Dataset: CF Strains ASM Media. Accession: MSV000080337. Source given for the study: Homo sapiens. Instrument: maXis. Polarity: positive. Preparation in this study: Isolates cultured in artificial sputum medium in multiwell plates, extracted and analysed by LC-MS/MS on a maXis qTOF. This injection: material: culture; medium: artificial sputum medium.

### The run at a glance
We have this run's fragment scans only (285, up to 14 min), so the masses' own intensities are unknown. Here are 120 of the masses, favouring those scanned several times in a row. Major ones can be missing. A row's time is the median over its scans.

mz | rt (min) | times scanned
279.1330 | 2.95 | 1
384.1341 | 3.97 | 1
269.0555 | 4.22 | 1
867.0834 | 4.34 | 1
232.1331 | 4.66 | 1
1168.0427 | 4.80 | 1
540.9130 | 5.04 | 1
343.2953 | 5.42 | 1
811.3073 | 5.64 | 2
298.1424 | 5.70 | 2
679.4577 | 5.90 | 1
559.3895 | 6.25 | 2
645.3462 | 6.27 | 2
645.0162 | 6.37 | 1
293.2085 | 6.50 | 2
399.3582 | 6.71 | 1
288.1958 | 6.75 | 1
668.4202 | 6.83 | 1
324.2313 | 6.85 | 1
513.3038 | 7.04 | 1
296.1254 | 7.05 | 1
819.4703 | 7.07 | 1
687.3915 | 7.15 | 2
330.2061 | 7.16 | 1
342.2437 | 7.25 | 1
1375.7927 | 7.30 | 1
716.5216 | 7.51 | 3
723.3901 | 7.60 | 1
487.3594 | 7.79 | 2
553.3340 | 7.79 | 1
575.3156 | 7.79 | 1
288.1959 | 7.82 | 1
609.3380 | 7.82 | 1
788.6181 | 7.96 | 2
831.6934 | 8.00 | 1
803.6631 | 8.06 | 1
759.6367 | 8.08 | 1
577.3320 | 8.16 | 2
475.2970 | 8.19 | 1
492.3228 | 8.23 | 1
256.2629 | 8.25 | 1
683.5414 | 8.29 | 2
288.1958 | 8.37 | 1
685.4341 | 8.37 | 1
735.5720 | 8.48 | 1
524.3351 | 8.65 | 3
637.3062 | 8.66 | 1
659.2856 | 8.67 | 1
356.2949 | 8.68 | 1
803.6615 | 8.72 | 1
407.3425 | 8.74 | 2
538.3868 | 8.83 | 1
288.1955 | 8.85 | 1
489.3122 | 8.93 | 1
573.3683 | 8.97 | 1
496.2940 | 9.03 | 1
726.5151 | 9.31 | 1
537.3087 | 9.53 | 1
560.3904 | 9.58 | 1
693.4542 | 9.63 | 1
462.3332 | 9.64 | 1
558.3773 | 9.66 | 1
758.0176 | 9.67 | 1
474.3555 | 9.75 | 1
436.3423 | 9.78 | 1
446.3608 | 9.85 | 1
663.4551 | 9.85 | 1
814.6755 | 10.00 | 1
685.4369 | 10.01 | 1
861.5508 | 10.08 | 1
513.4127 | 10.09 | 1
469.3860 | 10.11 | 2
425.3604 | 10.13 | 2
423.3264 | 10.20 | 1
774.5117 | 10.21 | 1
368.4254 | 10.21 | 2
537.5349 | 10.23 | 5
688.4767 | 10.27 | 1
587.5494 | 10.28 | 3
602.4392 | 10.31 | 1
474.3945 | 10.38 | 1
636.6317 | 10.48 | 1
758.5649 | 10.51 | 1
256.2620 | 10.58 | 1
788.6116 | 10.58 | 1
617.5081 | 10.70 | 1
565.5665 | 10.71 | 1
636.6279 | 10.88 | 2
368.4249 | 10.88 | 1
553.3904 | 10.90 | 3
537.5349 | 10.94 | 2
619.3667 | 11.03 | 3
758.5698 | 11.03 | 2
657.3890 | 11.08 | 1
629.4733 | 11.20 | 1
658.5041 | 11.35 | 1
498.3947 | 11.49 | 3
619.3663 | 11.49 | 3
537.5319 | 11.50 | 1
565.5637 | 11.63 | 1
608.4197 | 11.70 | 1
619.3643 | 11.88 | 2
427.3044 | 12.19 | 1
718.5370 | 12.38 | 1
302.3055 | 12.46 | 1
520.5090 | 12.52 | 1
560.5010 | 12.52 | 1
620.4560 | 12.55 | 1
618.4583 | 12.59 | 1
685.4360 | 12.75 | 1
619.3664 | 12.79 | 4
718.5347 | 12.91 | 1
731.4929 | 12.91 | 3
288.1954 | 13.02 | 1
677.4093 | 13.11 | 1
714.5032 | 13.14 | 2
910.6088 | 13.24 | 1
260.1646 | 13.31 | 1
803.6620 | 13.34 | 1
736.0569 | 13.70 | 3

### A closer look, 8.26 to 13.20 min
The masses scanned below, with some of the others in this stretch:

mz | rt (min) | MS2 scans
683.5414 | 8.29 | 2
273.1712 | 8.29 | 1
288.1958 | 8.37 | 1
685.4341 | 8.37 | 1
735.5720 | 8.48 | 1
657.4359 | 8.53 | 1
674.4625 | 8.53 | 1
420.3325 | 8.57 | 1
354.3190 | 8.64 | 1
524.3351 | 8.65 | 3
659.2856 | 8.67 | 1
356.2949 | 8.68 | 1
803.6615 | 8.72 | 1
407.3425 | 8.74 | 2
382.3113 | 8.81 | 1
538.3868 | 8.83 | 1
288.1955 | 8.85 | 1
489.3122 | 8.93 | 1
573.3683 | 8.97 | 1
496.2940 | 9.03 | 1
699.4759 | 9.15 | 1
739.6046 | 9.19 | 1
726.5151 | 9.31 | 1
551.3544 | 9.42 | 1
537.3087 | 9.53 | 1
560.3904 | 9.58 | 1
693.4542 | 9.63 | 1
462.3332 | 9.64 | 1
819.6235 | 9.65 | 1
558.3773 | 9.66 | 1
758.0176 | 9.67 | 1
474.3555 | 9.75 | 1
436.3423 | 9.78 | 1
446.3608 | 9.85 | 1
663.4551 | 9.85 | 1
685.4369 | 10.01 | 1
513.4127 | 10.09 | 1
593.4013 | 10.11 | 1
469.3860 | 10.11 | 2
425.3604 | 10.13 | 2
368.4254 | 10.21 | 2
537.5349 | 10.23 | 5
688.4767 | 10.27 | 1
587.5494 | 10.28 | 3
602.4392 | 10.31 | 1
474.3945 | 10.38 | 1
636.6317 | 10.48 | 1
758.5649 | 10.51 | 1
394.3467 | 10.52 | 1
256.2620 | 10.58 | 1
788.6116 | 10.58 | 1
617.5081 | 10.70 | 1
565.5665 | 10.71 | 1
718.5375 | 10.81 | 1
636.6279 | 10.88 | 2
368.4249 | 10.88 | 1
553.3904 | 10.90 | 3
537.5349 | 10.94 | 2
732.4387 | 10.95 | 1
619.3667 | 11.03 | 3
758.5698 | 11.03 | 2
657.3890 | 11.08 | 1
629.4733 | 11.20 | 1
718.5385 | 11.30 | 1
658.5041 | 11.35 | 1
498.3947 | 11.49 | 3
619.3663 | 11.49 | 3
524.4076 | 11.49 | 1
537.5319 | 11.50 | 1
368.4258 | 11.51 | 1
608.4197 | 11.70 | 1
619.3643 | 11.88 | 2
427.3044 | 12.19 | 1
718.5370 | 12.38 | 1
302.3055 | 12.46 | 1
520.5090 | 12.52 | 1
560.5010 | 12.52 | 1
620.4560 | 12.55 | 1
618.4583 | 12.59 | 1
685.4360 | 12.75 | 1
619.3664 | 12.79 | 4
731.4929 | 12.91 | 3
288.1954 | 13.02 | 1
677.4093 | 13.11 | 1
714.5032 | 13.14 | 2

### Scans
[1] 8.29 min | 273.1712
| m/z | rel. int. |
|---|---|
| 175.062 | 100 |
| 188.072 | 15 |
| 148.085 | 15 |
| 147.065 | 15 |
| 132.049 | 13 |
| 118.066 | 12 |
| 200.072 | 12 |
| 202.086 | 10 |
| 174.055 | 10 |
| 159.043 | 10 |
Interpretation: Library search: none. Formula candidates: C15H21N4O+, score 0.13. Low-mass fragments fit 118.066 C8H8N+.

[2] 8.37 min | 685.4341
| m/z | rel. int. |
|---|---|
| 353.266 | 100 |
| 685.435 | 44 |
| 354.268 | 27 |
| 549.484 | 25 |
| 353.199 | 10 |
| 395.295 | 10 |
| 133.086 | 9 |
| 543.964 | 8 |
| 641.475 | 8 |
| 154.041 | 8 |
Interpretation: Tentative composition C42H63NaO4P+. This ion alone may not settle the call.

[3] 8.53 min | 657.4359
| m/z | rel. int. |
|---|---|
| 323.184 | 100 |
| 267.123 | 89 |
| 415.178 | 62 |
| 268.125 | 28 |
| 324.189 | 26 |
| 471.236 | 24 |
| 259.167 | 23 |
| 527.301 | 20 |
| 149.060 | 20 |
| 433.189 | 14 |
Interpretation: Tentative composition C39H61O8+. This scan alone may not settle the call. Confidence 0.72.
Peaks: 527.301 C31H43O7+ loss of C8H18O; 471.236 C27H35O7+ loss of C12H26O; 433.189 C23H29O8+; 415.178 C23H27O7+; 323.184 C18H27O5+; 267.123 C14H19O5+; 259.167 C17H23O2+; 149.060 C9H9O2+
Possible structures for C39H60O8 [M+H]+ (probability): 0.24 CC(C)(C)c1cc(CCC(=O)OCC(CO)(CO)COC(=O)CCc2cc(C(C)(C)C)c(O)c(C(C)(C)C)c2)cc(C(C)(C)C)c1O; 0.08 CC(C)(C)c1cc(CCC(=O)OCC(C)(COC(=O)CCc2cc(C(C)(C)C)c(O)c(C(C)(C)C)c2)C(O)O)cc(C(C)(C)C)c1O; 0.68 none of these

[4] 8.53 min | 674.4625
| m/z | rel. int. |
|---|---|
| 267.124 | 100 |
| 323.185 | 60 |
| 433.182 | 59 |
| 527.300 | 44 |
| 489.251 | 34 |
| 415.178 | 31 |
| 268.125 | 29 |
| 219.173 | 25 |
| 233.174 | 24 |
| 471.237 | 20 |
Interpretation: Likely CC(C)(C)c1cc(CCC(=O)OCC(CO)(CO)COC(=O)CCc2cc(C(C)(C)C)c(O)c(C(C)(C)C)c2)cc(C(C)(C)C)c1O (C39H60O8, [M+NH4]+). Confidence 0.74.
Peaks: 489.251 C27H37O8+ loss of C12H27N; 433.182 C23H29O8+; 323.185 C18H27O5+; 267.124 C14H19O5+; 233.174 C12H25O4+; 219.173 C15H23O+ from *Cc1cc(C(C)(C)C)c(O)c(C(C)(C)C)c1
Possible structures for C39H60O8 [M+NH4]+ (probability): 0.74 CC(C)(C)c1cc(CCC(=O)OCC(CO)(CO)COC(=O)CCc2cc(C(C)(C)C)c(O)c(C(C)(C)C)c2)cc(C(C)(C)C)c1O; 0.26 none of these

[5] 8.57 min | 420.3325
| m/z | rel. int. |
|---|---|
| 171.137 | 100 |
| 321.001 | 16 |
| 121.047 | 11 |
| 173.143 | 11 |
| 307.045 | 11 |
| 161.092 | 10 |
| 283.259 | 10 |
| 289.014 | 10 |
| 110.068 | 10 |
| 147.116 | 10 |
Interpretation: Tentative composition C22H46NO6+. Confidence 0.55.
Peaks: 171.137 C10H19O2+; 147.116 C11H15+

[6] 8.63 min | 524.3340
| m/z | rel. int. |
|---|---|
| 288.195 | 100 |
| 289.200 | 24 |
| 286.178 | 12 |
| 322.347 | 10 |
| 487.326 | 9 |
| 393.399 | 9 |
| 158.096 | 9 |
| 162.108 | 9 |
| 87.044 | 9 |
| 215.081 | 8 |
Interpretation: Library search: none. No confident formula. Low-mass fragments fit 158.096 C11H12N+, 87.044 C4H7O2+.

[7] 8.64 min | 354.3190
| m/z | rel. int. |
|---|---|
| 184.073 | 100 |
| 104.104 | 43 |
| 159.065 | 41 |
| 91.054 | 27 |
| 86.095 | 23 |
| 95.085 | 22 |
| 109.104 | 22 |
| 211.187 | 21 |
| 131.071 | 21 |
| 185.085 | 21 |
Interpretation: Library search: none. No confident formula. Low-mass fragments fit 91.054 C7H7+.

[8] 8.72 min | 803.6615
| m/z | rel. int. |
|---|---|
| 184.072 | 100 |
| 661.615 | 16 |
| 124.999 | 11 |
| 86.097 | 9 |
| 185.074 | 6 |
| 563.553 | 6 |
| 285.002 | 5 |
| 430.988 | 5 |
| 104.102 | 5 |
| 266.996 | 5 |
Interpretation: Tentative composition C45H92N2O7P+. Confidence 0.75.
Peaks: 563.553 C36H71N2O2+; 184.072 C5H15NO4P+; 86.097 C5H12N+

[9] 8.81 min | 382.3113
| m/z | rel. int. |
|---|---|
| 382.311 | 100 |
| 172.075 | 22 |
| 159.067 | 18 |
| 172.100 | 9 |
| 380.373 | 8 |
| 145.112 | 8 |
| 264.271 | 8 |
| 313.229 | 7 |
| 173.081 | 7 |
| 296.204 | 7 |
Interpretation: Tentative composition C26H40NO+. This scan alone may not settle the call.

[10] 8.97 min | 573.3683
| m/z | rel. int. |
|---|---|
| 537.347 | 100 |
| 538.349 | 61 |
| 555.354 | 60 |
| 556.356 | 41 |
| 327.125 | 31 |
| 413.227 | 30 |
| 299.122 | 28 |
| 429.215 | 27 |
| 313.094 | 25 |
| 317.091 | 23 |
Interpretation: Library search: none. No confident formula. Losses from the precursor: H2O to 555.354, 2 H2O to 537.347.

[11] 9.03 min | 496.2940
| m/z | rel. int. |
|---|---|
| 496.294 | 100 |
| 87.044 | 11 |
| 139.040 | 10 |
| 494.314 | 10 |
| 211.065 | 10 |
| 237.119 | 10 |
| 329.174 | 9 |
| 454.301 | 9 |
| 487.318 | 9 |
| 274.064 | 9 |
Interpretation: Tentative composition C28H44NNaO3P+. This ion alone may not settle the call.

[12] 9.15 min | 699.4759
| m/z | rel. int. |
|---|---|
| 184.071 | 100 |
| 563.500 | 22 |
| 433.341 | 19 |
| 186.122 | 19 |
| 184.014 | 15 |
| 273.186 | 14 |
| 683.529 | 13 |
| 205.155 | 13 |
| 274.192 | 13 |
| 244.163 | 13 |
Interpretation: Tentative composition C37H68N2O8P+. This scan alone may not settle the call.

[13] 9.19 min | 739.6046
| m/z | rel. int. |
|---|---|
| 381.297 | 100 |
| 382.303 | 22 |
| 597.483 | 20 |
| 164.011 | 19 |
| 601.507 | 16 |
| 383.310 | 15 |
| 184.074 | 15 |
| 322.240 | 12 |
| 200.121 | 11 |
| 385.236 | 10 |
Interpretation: Composition C42H84NaO8+; not identified further. This scan alone may not settle the call. Confidence 0.93.
Peaks: 601.507 C35H69O7+ loss of C7H15NaO

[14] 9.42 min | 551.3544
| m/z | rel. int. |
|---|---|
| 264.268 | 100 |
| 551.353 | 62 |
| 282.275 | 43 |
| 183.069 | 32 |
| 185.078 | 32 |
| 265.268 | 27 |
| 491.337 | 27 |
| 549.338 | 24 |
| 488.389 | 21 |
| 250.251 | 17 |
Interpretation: Tentative composition C29H52NaO8+. This scan alone may not settle the call. Some main peaks are unassigned, so the spectrum may be mixed.

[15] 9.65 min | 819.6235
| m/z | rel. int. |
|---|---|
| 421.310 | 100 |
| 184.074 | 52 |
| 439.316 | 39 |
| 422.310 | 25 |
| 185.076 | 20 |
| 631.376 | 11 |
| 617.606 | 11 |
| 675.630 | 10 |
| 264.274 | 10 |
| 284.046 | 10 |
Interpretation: Tentative composition C44H88N2O9P+. This scan alone may not settle the call. Confidence 0.72.
Peaks: 184.074 C5H15NO4P+

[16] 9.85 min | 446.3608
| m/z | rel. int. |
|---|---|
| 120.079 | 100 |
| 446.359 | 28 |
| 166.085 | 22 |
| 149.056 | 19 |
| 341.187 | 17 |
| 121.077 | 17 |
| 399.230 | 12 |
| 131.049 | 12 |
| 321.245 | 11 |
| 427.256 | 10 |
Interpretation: Likely formula C28H47NO3 ([M+H]+, ion C28H48NO3+). Confidence 0.83. Likely class: Carboxylic acids and derivatives.
Peaks: 446.359 precursor; 321.245 C20H33O3+ loss of C8H15N; 166.085 C9H12NO2+; 131.049 C9H7O+
Possible structures for C28H47NO3 [M+H]+ (probability): 0.10 2-(nonadecanoylamino)-3-phenylpropanoic acid, CCCCCCCCCCCCCCCCCCC(=O)NC(Cc1ccccc1)C(=O)O (in silico); 0.08 methyl (2S)-2-(octadecanoylamino)-3-phenylpropanoate, CCCCCCCCCCCCCCCCCC(=O)NC(Cc1ccccc1)C(=O)OC (in silico); 0.82 none of these

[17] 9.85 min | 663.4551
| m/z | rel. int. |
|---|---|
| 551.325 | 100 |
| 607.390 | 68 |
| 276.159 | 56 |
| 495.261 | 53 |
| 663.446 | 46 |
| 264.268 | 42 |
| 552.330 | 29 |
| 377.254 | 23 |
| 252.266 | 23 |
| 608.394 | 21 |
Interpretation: Composition C42H64O4P+; not identified further. This scan alone may not settle the call. Some main peaks are unassigned, so the spectrum may be mixed.

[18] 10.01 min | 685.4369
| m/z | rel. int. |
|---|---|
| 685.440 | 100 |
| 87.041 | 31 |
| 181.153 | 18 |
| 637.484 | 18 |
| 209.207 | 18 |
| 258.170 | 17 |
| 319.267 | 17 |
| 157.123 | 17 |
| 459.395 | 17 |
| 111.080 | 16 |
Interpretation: Composition C42H63NaO4P+; not identified further. This ion alone may not settle the call.

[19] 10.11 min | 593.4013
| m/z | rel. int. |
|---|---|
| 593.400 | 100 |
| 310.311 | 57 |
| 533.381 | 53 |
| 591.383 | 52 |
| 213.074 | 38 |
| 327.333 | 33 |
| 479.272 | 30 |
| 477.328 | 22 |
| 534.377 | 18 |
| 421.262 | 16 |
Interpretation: Composition C32H58NaO8+; not identified further. This scan alone may not settle the call.

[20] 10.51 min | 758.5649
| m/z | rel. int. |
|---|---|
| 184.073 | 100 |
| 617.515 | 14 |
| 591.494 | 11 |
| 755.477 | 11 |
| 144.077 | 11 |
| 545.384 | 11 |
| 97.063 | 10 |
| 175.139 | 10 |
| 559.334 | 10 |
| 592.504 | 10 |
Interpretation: Tentative composition C42H81NO8P+. Confidence 0.55.
Peaks: 617.515 C39H69O5+; 184.073 C5H15NO4P+

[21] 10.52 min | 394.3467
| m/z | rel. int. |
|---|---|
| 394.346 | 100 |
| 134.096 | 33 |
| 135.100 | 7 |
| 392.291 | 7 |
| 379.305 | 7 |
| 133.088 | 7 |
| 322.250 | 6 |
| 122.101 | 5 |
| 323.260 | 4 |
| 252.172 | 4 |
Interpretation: [M+H]+ of C28H43N; a weak lead is DODPA, CC(C)(C)CC(C)(C)c1ccc(Nc2ccc(C(C)(C)CC(C)(C)C)cc2)cc1 or something close to it. Confidence 0.58. Likely class: Benzene and substituted derivatives.
Peaks: 394.346 precursor; 134.096 C9H12N+
Possible structures for C28H43N [M+H]+ (probability): 0.31 DODPA, CC(C)(C)CC(C)(C)c1ccc(Nc2ccc(C(C)(C)CC(C)(C)C)cc2)cc1; 0.69 none of these

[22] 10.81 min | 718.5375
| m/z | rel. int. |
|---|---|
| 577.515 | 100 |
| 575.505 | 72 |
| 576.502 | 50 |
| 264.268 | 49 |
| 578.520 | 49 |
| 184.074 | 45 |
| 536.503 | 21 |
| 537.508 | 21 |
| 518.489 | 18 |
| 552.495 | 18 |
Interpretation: Tentative composition C39H77NO8P+. Confidence 0.87. Likely class: Glycerophospholipids.
Peaks: 577.515 C37H69O4+ loss of C2H8NO4P; 576.502 C36H66NO4+; 575.505 C37H67O4+; 536.503 C34H66NO3+ loss of C5H11O5P; 264.268 C18H34N+; 184.074 C5H15NO4P+

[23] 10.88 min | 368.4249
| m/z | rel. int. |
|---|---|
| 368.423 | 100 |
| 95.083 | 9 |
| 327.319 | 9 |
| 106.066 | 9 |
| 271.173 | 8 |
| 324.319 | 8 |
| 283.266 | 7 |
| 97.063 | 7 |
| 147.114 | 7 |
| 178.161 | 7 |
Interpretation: Tentative composition C25H54N+. This scan alone may not settle the call.

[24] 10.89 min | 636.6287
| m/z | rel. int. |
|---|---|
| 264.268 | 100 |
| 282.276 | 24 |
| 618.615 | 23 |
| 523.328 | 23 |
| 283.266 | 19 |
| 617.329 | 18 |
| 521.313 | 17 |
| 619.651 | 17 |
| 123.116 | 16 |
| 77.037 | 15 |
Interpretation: Lipid: Cer 18:1;O2/23:0 (C41H81NO3, [M+H]+). Double-bond positions are not determined.
Peaks: 618.615 C41H80NO2+ loss of H2O; 283.266 C18H35O2+; 264.268 C18H34N+; 123.116 C9H15+

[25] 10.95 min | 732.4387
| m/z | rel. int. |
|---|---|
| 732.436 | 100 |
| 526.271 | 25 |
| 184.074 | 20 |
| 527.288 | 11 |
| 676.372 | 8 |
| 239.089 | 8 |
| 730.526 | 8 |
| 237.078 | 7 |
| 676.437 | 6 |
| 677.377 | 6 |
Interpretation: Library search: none. No confident formula. Losses from the precursor: C4H8 to 676.372.

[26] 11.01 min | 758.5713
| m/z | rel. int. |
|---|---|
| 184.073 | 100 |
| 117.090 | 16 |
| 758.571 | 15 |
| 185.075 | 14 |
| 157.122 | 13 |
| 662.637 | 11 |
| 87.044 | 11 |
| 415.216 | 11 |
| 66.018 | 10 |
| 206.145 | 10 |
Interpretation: Lipid: PC 34:2 (C42H80NO8P, [M+H]+).
Peaks: 758.571 precursor; 184.073 C5H15NO4P+; 157.122 C9H17O2+; 87.044 C4H7O2+

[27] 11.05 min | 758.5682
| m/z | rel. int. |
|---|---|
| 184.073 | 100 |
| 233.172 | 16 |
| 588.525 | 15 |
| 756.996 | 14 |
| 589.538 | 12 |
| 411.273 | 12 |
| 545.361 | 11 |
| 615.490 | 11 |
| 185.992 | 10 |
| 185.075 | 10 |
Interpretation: Likely formula C42H80NO8P ([M+H]+, ion C42H81NO8P+). Confidence 0.85. Likely class: Glycerophospholipids.
Peaks: 615.490 C39H68O3P+; 545.361 C29H54O7P+; 184.073 C5H15NO4P+

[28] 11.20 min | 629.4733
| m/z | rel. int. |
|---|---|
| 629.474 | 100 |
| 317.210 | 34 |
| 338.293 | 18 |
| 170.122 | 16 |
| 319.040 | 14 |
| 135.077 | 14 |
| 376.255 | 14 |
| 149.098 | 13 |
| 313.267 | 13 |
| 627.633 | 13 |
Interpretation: Tentative composition C37H66NaO6+. This scan alone may not settle the call.

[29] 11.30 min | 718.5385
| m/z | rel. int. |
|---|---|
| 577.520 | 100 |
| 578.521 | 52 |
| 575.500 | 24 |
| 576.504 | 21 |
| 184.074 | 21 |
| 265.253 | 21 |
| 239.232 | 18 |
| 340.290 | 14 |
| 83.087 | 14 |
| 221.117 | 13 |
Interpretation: Composition C39H77NO8P+; not identified further. Confidence 1.00. Likely class: Glycerophospholipids.
Peaks: 577.520 C37H69O4+ loss of C2H8NO4P; 265.253 C18H33O+; 221.117 C13H17O3+; 184.074 C5H15NO4P+

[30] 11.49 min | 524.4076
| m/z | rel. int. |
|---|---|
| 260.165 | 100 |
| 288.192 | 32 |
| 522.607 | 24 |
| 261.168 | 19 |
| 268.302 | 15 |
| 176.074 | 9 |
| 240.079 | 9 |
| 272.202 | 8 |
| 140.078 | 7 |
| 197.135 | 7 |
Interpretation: Tentative composition C27H59NO6P+.

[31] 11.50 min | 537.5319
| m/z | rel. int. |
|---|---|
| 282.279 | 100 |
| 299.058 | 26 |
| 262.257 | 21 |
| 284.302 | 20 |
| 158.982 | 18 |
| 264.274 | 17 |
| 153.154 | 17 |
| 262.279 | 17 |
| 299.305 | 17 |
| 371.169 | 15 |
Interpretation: Tentative composition C34H69N2O2+. This scan alone may not settle the call. Some main peaks are unassigned, so the spectrum may be mixed.

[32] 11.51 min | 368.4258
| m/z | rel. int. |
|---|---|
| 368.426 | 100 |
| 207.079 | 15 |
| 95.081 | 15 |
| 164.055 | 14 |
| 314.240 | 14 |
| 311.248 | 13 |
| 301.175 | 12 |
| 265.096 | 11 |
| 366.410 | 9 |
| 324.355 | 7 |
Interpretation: Tentative composition C25H54N+.

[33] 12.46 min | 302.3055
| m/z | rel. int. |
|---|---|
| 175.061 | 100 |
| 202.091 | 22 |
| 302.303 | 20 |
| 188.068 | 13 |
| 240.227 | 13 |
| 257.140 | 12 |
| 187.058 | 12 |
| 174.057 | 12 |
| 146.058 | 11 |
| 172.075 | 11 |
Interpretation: Tentative composition C18H40NO2+. Some main peaks are unassigned, so the spectrum may be mixed.

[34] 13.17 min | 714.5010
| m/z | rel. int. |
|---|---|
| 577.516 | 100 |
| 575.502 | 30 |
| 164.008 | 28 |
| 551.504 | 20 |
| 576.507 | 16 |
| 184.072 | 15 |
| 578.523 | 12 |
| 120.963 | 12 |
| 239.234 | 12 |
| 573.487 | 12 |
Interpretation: Tentative composition C39H73NO8P+. This scan alone may not settle the call. Confidence 0.75.
Peaks: 575.502 C37H67O4+ loss of C2H6NO4P; 573.487 C37H65O4+ loss of C2H8NO4P; 551.504 C35H67O4+ loss of C4H6NO4P; 184.072 C5H15NO4P+

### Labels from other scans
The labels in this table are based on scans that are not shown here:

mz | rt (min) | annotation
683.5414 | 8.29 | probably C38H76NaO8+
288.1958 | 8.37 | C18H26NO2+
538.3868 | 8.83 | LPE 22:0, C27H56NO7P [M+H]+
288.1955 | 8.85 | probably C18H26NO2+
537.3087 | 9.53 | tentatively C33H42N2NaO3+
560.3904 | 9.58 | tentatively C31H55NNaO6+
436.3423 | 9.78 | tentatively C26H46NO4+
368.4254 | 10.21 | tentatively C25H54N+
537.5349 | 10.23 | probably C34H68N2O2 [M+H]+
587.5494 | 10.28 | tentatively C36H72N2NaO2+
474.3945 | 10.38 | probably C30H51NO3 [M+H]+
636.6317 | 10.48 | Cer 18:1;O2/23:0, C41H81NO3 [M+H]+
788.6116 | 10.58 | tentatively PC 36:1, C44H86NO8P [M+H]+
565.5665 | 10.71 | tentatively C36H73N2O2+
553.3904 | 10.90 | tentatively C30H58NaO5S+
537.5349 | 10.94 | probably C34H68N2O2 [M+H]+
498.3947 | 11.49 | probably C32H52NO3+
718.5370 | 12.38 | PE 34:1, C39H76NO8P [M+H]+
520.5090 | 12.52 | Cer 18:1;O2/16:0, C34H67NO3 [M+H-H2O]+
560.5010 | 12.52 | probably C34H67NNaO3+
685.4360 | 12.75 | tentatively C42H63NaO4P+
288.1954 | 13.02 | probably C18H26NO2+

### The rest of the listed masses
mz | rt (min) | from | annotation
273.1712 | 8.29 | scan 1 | unassigned
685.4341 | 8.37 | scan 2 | tentatively C42H63NaO4P+
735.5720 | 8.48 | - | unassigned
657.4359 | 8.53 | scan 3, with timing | probably [M+H]+ of the molecule that gives 674.4625 (C39H60O8), usually a lab contaminant
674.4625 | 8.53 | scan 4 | likely CC(C)(C)c1cc(CCC(=O)OCC(CO)(CO)COC(=O)CCc2cc(C(C)(C)C)c(O)c(C(C)(C)C)c2)cc(C(C)(C)C)c1O, C39H60O8 [M+NH4]+, usually a lab contaminant
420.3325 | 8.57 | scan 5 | tentatively C22H46NO6+
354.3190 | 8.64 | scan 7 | unassigned
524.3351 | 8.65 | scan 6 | unassigned
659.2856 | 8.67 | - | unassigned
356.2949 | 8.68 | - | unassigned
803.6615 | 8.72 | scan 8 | tentatively C45H92N2O7P+
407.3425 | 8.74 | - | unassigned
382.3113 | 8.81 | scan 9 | tentatively C26H40NO+
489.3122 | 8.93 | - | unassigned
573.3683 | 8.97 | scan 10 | unassigned
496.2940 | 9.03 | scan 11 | tentatively C28H44NNaO3P+
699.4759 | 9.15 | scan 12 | tentatively C37H68N2O8P+
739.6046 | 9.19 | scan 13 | probably C42H84NaO8+
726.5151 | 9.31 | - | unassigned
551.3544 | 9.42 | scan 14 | tentatively C29H52NaO8+ (the spectrum may be mixed)
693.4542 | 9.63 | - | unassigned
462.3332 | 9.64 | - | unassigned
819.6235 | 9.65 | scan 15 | tentatively C44H88N2O9P+
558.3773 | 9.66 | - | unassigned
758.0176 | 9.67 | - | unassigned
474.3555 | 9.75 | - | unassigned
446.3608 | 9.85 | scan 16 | probably C28H47NO3 [M+H]+
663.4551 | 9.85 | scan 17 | probably C42H64O4P+ (the spectrum may be mixed)
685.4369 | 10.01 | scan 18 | probably C42H63NaO4P+
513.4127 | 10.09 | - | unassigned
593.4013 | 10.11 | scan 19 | probably C32H58NaO8+
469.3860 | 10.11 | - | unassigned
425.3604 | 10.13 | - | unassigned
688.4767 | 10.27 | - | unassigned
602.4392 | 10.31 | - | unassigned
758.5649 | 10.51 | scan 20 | tentatively C42H81NO8P+
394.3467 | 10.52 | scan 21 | tentatively DODPA or an isomer, C28H43N [M+H]+, usually a lab contaminant
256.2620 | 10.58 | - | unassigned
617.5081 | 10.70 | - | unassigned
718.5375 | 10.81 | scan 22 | tentatively C39H77NO8P+
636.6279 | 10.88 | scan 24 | Cer 18:1;O2/23:0, C41H81NO3 [M+H]+
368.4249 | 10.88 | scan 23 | tentatively C25H54N+
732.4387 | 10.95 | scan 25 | unassigned
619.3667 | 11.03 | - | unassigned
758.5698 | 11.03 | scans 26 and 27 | PC 34:2, C42H80NO8P [M+H]+
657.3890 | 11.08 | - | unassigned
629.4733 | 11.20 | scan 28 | tentatively C37H66NaO6+
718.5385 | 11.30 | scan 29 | C39H77NO8P+
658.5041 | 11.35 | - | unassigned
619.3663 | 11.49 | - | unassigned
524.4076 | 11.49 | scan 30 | tentatively C27H59NO6P+
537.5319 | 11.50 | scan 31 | tentatively C34H69N2O2+ (the spectrum may be mixed)
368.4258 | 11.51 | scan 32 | tentatively C25H54N+
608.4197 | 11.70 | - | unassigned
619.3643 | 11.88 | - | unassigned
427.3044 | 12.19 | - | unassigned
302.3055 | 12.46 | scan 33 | tentatively C18H40NO2+ (the spectrum may be mixed)
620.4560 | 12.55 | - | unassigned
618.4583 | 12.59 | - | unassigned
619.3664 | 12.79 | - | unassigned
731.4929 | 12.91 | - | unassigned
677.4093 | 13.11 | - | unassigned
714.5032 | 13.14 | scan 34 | tentatively C39H73NO8P+

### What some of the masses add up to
- At 8.53 min, 2 masses probably come from one molecule, likely CC(C)(C)c1cc(CCC(=O)OCC(CO)(CO)COC(=O)CCc2cc(C(C)(C)C)c(O)c(C(C)(C)C)c2)cc(C(C)(C)C)c1O (C39H60O8), usually a lab contaminant: 674.4625 [M+NH4]+ and 657.4359 [M+H]+.